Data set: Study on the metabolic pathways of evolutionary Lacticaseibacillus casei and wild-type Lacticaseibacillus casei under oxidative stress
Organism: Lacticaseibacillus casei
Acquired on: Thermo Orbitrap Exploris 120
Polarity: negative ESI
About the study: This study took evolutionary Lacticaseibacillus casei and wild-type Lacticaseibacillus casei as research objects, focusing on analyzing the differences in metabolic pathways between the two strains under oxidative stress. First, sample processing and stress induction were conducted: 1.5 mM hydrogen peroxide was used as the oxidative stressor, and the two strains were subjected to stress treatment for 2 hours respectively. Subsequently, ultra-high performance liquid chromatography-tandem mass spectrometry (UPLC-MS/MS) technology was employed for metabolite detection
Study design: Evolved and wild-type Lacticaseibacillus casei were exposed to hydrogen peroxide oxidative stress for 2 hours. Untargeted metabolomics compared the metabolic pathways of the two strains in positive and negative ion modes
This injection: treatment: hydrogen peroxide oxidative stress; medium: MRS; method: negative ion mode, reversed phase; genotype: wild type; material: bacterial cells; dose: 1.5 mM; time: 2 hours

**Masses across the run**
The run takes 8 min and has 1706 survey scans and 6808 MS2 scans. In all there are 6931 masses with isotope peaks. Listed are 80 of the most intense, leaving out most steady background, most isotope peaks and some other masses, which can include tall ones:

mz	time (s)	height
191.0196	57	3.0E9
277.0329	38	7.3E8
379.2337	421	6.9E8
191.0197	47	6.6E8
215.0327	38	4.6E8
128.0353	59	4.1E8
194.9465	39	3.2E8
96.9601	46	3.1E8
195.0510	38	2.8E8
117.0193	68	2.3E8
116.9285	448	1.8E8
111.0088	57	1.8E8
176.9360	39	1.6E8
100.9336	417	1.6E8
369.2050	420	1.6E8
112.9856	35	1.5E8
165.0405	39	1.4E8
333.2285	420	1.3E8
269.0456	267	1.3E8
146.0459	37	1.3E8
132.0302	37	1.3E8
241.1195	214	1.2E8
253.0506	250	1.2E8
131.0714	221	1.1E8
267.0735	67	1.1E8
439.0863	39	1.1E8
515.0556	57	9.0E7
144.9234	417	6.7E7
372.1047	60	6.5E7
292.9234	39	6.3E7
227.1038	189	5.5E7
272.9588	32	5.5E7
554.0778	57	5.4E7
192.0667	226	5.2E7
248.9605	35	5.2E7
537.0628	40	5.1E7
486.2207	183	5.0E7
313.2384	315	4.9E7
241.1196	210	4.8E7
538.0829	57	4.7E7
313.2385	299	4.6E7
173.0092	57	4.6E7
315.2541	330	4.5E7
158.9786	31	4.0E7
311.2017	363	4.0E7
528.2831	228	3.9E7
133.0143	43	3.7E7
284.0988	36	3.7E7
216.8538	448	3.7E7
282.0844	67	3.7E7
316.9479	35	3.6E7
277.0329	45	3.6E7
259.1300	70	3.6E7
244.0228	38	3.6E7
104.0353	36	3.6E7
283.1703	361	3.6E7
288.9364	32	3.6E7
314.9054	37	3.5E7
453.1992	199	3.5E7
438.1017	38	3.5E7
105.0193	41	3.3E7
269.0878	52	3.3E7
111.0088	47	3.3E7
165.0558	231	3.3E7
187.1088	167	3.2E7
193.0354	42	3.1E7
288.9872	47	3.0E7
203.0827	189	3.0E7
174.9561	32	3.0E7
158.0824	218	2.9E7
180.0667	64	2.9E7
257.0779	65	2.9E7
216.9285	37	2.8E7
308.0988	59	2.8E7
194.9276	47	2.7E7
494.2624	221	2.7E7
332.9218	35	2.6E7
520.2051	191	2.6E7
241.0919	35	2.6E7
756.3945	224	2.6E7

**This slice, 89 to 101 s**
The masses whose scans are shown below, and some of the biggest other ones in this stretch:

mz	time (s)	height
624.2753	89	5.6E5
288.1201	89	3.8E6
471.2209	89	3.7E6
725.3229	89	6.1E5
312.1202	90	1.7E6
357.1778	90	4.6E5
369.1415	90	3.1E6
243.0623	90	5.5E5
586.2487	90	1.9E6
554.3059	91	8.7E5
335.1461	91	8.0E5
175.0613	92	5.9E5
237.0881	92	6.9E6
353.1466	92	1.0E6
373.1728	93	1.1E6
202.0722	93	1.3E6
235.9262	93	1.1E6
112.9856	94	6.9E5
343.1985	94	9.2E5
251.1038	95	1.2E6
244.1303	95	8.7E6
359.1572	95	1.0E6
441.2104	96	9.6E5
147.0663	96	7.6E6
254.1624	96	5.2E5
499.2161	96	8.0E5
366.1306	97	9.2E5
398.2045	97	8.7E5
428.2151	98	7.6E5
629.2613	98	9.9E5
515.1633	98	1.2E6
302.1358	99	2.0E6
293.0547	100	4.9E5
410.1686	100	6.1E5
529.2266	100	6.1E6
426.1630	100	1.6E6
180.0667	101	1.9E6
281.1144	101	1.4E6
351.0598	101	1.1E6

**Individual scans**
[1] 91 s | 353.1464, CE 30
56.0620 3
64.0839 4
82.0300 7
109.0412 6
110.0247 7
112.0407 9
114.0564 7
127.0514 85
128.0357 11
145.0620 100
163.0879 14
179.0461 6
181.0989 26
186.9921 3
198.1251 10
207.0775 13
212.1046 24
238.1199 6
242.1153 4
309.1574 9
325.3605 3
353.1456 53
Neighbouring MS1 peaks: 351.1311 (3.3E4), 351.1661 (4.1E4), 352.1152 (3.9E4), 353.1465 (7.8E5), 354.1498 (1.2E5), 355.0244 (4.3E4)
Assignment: C15H21N4O6-; most likely C15H22N4O6 as [M-H]-. No structure assigned. (p = 1.00).
Ranked candidates for C15H22N4O6 [M-H]-: 0.21 NC(=O)CCC(NC(=O)C1CCCN1C(=O)C1CCC(=O)N1)C(=O)O (in silico); 0.79 not listed
Annotated peaks: 82.0300: C4H4NO-; 109.0412: C5H5N2O-; 110.0247: C5H4NO2-; 112.0407: C5H6NO2-; 114.0564: C5H8NO2-; 127.0514: C5H7N2O2-; 128.0357: C5H6NO3-; 145.0620: C5H9N2O3-; 163.0879: C9H11N2O-; 179.0461: C8H7N2O3-; 181.0989: C9H13N2O2-; 198.1251: C9H16N3O2-; 207.0775: C10H11N2O3-; 212.1046: C9H14N3O3-; 238.1199: C11H16N3O3-; 242.1153: C10H16N3O4-; 309.1574: C14H21N4O4- (loss of CO2); 353.1456: C15H21N4O6- precursor

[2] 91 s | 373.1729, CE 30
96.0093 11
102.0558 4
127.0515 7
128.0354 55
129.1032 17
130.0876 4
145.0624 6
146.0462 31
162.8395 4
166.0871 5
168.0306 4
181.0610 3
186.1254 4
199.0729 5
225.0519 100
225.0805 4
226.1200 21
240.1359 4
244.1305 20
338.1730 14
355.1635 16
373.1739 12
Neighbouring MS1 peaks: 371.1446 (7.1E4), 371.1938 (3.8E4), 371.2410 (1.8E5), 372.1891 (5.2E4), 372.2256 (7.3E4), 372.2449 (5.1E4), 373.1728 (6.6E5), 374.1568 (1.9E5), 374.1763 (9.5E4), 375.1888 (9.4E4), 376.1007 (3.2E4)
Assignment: Ion formula C15H25N4O7-; adduct and structure open. (p = 1.00). Class: Polypeptides.
Annotated peaks: 96.0093: C4H2NO2-; 102.0558: C4H8NO2-; 127.0515: C5H7N2O2-; 128.0354: C5H6NO3-; 129.1032: C6H13N2O-; 130.0876: C6H12NO2-; 145.0624: C5H9N2O3-; 146.0462: C5H8NO4-; 166.0871: C9H12NO2-; 168.0306: C7H6NO4-; 186.1254: C8H16N3O2-; 199.0729: C8H11N2O4-; 225.0519: C9H9N2O5-; 226.1200: C10H16N3O3-; 244.1305: C10H18N3O4-; 373.1739: C15H25N4O7- precursor

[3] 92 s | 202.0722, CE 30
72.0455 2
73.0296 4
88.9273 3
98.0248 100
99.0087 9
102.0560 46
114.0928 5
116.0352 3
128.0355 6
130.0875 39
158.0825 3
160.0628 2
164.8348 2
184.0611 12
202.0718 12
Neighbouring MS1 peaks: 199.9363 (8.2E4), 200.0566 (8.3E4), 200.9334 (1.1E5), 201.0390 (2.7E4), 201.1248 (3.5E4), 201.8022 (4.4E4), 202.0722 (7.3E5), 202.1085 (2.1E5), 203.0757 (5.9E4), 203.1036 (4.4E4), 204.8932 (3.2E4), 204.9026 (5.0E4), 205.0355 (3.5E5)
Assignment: Ion formula C8H12NO5-; adduct and structure open. (p = 1.00).
Annotated peaks: 98.0248: C4H4NO2-; 99.0087: C4H3O3-; 102.0560: C4H8NO2-; 114.0928: C6H12NO- (loss of C2O4); 128.0355: C5H6NO3- (loss of C3H6O2); 130.0875: C6H12NO2- (loss of C2O3); 184.0611: C8H10NO4- (loss of H2O); 202.0718: C8H12NO5- precursor

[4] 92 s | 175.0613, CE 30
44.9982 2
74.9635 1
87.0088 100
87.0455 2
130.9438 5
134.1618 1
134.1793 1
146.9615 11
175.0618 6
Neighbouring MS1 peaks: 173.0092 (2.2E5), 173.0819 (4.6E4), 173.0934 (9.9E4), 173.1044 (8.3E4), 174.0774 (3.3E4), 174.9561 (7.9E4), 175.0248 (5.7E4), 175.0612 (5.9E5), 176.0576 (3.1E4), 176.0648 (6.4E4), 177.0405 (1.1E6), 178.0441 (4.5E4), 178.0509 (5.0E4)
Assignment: Ion formula C7H11O5-; adduct and structure open. (p = 1.00).
Annotated peaks: 87.0088: C3H3O3- (loss of C4H8O2); 175.0618: C7H11O5- precursor

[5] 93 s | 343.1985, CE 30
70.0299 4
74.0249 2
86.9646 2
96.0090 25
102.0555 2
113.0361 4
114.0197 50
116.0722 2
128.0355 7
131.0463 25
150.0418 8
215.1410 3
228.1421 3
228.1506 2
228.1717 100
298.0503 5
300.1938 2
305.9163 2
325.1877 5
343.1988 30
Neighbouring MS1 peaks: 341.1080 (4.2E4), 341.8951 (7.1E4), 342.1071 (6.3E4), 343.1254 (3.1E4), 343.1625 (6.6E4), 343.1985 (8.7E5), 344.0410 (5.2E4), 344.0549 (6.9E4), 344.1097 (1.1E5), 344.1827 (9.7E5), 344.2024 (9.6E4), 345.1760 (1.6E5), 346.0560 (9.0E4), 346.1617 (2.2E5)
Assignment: Ion formula C15H27N4O5-; adduct and structure open. (p = 0.99).
Annotated peaks: 70.0299: C3H4NO-; 96.0090: C4H2NO2-; 114.0197: C4H4NO3-; 128.0355: C5H6NO3-; 131.0463: C4H7N2O3-; 150.0418: C4H8NO5-; 228.1717: C11H22N3O2-; 325.1877: C15H25N4O4- (loss of H2O); 343.1988: C15H27N4O5- precursor

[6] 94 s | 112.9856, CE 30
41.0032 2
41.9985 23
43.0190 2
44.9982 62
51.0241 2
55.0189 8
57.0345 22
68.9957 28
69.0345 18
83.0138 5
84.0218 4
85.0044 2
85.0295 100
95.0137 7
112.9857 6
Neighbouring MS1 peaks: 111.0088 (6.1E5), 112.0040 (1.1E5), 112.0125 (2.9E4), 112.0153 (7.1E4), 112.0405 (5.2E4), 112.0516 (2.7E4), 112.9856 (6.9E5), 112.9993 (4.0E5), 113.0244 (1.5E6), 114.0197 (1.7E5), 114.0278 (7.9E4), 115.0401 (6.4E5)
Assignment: Ion formula C2F3O2-; adduct and structure open. Some main peaks are unassigned, so the spectrum may be mixed. The spectrum may be mixed.

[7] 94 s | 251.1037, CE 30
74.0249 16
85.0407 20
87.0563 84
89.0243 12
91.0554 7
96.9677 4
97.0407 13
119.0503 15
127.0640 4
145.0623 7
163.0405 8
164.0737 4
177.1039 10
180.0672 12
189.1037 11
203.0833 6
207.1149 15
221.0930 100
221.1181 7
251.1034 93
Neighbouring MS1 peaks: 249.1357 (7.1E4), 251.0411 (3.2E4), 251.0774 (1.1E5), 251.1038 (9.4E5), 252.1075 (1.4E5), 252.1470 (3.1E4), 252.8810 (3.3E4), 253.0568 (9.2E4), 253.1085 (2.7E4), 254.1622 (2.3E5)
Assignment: C12H15N2O4-; most likely C12H16N2O4 as [M-H]-. No structure assigned. (p = 1.00).
Ranked candidates for C12H16N2O4 [M-H]-: 0.48 CC(N)C(=O)NC(Cc1ccc(O)cc1)C(=O)O; 0.07 H-Phe-Ser-OH, NC(Cc1ccccc1)C(=O)NC(CO)C(=O)O; 0.45 not listed
Annotated peaks: 74.0249: C2H4NO2-; 85.0407: C3H5N2O-; 87.0563: C3H7N2O-; 89.0243: C3H5O3-; 91.0554: C7H7-; 97.0407: C4H5N2O-; 119.0503: C8H7O-; 145.0623: C5H9N2O3-; 163.0405: C9H7O3- (loss of C3H8N2O); 177.1039: C10H13N2O- (loss of C2H2O3); 180.0672: C9H10NO3- (loss of C3H5NO); 189.1037: C11H13N2O- (loss of CH2O3); 203.0833: C11H11N2O2- (loss of CH4O2); 207.1149: C11H15N2O2- (loss of CO2); 221.0930: C11H13N2O3- (loss of CH2O); 251.1034: C12H15N2O4- precursor

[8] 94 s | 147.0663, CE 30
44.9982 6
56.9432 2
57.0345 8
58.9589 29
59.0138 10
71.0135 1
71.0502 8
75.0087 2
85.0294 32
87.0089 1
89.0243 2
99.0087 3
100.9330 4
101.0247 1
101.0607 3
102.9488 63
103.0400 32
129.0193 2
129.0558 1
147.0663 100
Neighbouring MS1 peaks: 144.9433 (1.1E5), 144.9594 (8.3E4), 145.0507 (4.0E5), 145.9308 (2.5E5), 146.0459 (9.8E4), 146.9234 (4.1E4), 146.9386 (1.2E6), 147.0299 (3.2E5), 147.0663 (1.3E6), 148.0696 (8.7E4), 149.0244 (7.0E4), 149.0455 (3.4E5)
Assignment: Ion formula C6H11O4-; adduct and structure open. The spectrum may be mixed.

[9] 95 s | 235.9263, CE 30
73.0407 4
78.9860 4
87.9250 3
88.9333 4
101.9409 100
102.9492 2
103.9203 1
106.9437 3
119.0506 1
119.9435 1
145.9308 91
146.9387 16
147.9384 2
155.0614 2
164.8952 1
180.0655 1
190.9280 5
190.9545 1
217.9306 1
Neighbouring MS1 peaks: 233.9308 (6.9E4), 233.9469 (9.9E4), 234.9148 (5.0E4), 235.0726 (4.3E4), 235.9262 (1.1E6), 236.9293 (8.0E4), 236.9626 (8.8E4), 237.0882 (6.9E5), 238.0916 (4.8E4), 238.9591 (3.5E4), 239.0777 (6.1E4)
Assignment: Likely inorganic or metal-containing ion. (p = 0.80)

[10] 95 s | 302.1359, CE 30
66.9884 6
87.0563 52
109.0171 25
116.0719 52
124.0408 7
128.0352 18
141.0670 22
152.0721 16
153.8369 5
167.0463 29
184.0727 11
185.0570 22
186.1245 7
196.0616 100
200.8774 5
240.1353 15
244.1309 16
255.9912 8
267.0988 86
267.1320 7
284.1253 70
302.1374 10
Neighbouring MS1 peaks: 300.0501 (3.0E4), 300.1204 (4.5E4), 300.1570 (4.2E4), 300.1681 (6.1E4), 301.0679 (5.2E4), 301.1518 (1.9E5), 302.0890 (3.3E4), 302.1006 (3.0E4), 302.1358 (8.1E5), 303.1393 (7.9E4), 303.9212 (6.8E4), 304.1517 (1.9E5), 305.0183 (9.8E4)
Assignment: Tentatively Ala-Asp-Val, CC(N)C(=O)NC(CC(=O)O)C(=O)NC(C(=O)O)C(C)C or a related isomer (C12H21N3O6, [M-H]-). (p = 0.52).
Annotated peaks: 87.0563: C3H7N2O-; 109.0171: C5H3NO2-•; 116.0719: C5H10NO2-; 124.0408: C6H6NO2-; 128.0352: C5H6NO3-; 141.0670: C6H9N2O2-; 152.0721: C8H10NO2-; 167.0463: C7H7N2O3-; 184.0727: C7H10N3O3-; 185.0570: C7H9N2O4-; 186.1245: C8H16N3O2-; 196.0616: C9H10NO4-; 240.1353: C11H18N3O3- (loss of CH2O3); 244.1309: C10H18N3O4- (loss of C2H2O2); 267.0988: C12H15N2O5- (loss of H2O + NH3); 284.1253: C12H18N3O5- (loss of H2O); 302.1374: C12H20N3O6- precursor

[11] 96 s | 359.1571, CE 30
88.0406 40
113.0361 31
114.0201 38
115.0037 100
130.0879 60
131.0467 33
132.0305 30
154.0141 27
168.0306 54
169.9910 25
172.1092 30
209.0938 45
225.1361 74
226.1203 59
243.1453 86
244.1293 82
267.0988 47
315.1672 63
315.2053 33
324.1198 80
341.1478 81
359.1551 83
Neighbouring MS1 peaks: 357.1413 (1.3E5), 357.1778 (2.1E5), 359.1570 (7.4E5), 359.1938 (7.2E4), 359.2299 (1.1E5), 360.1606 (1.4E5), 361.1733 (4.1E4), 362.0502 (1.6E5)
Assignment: Mass differences fit H2O + NH3 to 324.1198, CO2 to 315.1672. Low-mass fragments fit 172.1092 C7H14N3O2-, 115.0037 C4H3O4-, 114.0201 C4H4NO3-, 113.0361 C4H5N2O2-, 88.0406 C3H6NO2-.

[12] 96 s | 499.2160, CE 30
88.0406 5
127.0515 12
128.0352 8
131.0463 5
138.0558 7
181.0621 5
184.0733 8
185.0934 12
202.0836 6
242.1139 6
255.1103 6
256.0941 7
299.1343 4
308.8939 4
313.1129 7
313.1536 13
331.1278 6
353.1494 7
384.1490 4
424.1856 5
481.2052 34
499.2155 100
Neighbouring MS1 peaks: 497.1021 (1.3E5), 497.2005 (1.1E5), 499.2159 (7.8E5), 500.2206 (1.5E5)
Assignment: C20H31N6O9-; most likely C20H32N6O9 as [M-H]-. No structure assigned. (p = 0.95).
Annotated peaks: 88.0406: C3H6NO2-; 127.0515: C5H7N2O2-; 128.0352: C5H6NO3-; 131.0463: C4H7N2O3-; 138.0558: C7H8NO2-; 181.0621: C8H9N2O3-; 184.0733: C7H10N3O3-; 185.0934: C8H13N2O3-; 202.0836: C7H12N3O4-; 242.1139: C10H16N3O4-; 255.1103: C10H15N4O4-; 256.0941: C10H14N3O5-; 299.1343: C11H23O9-; 353.1494: C18H19N5O3-•; 481.2052: C20H29N6O8- (loss of H2O); 499.2155: C20H31N6O9- precursor

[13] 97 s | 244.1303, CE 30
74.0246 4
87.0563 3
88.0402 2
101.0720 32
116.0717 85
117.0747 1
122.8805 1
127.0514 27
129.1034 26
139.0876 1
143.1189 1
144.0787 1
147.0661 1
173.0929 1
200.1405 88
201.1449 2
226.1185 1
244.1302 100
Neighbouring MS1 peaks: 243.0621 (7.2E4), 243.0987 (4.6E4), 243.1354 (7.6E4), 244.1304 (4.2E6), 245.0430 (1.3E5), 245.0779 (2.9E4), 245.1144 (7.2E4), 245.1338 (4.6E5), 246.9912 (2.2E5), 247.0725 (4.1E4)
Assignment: Ion formula C10H18N3O4-; adduct and structure open. (p = 1.00).
Annotated peaks: 74.0246: C2H4NO2-; 101.0720: C4H9N2O-; 116.0717: C5H10NO2-; 127.0514: C5H7N2O2-; 129.1034: C6H13N2O-; 200.1405: C9H18N3O2- (loss of CO2); 244.1302: C10H18N3O4- precursor

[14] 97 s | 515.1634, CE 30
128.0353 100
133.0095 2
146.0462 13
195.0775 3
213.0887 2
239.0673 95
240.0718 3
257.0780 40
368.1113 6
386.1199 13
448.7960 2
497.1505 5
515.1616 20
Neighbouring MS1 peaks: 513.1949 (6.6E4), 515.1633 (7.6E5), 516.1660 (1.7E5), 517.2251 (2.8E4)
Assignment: Tentative composition C20H27N4O12-. (p = 0.85).
Annotated peaks: 128.0353: C5H6NO3-; 146.0462: C5H8NO4-; 239.0673: C10H11N2O5-; 257.0780: C10H13N2O6-; 386.1199: C15H20N3O9-; 515.1616: C20H27N4O12- precursor

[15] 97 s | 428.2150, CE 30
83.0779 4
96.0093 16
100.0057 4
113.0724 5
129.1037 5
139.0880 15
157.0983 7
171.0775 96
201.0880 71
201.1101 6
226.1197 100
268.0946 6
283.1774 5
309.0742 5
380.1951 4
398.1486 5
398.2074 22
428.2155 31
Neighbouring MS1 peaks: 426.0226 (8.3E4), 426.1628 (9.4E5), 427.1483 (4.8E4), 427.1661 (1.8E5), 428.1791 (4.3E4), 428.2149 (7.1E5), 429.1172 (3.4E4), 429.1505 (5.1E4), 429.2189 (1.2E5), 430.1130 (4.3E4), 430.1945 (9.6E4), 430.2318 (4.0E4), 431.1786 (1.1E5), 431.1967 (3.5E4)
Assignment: Ion formula C18H30N5O7-; adduct and structure open. (p = 1.00). Class: Polypeptides.
Annotated peaks: 96.0093: C4H2NO2-; 113.0724: C5H9N2O-; 129.1037: C6H13N2O-; 139.0880: C7H11N2O-; 157.0983: C7H13N2O2-; 171.0775: C7H11N2O3-; 201.0880: C8H13N2O4-; 226.1197: C10H16N3O3-; 268.0946: C11H14N3O5-; 283.1774: C13H23N4O3-; 380.1951: C17H26N5O5- (loss of CH4O2); 428.2155: C18H30N5O7- precursor

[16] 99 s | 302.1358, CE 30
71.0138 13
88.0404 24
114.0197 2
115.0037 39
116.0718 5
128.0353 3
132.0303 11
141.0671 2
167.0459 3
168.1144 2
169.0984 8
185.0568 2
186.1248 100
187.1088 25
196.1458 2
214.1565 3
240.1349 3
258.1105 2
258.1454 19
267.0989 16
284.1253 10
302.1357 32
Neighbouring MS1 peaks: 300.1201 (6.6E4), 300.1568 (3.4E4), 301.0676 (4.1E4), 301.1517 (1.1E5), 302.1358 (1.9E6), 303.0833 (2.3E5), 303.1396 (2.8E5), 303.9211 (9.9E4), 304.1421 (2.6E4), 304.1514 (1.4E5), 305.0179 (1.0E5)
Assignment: Ion formula C12H20N3O6-; adduct and structure open. (p = 1.00).
Annotated peaks: 71.0138: C3H3O2-; 88.0404: C3H6NO2-; 115.0037: C4H3O4-; 116.0718: C5H10NO2-; 132.0303: C4H6NO4-; 169.0984: C8H13N2O2-; 186.1248: C8H16N3O2-; 187.1088: C8H15N2O3-; 258.1454: C11H20N3O4- (loss of CO2); 267.0989: C12H15N2O5- (loss of H2O + NH3); 284.1253: C12H18N3O5- (loss of H2O); 302.1357: C12H20N3O6- precursor

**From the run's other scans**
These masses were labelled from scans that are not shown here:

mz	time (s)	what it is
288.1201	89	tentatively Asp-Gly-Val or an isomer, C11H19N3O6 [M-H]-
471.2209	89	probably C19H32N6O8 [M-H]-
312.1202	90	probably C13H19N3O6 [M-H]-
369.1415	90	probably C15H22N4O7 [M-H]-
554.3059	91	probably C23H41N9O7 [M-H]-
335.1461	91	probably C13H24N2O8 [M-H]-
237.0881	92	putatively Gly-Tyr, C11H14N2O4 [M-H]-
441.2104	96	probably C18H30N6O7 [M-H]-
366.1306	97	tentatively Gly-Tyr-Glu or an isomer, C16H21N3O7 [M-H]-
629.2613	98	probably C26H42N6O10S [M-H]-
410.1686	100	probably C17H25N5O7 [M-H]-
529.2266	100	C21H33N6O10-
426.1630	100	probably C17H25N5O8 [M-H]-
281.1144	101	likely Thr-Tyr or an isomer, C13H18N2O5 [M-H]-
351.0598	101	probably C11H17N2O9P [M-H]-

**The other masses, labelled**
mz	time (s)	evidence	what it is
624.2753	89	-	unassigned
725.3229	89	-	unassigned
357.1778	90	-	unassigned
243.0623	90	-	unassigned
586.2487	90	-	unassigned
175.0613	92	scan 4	C7H11O5-
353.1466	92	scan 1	probably C15H22N4O6 [M-H]-
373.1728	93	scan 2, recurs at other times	C15H25N4O7- (perhaps background, or a peak's tail)
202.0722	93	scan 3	C8H12NO5-
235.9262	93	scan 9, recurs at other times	probably an inorganic or metal-containing ion (perhaps background, or a peak's tail)
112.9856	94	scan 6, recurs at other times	probably C2F3O2- (the spectrum may be mixed) (perhaps background, or a peak's tail)
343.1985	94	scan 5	C15H27N4O5-
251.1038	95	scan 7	probably C12H16N2O4 [M-H]-
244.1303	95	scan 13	C10H18N3O4-
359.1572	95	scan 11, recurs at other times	unassigned (perhaps background, or a peak's tail)
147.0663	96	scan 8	probably C6H11O4- (the spectrum may be mixed)
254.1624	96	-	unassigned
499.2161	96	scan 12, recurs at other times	probably C20H32N6O9 [M-H]- (perhaps background, or a peak's tail)
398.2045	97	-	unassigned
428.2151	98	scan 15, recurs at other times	C18H30N5O7- (perhaps background, or a peak's tail)
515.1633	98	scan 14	tentatively C20H27N4O12-
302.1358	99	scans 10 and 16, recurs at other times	tentatively Ala-Asp-Val or an isomer, C12H21N3O6 [M-H]- (perhaps background, or a peak's tail)
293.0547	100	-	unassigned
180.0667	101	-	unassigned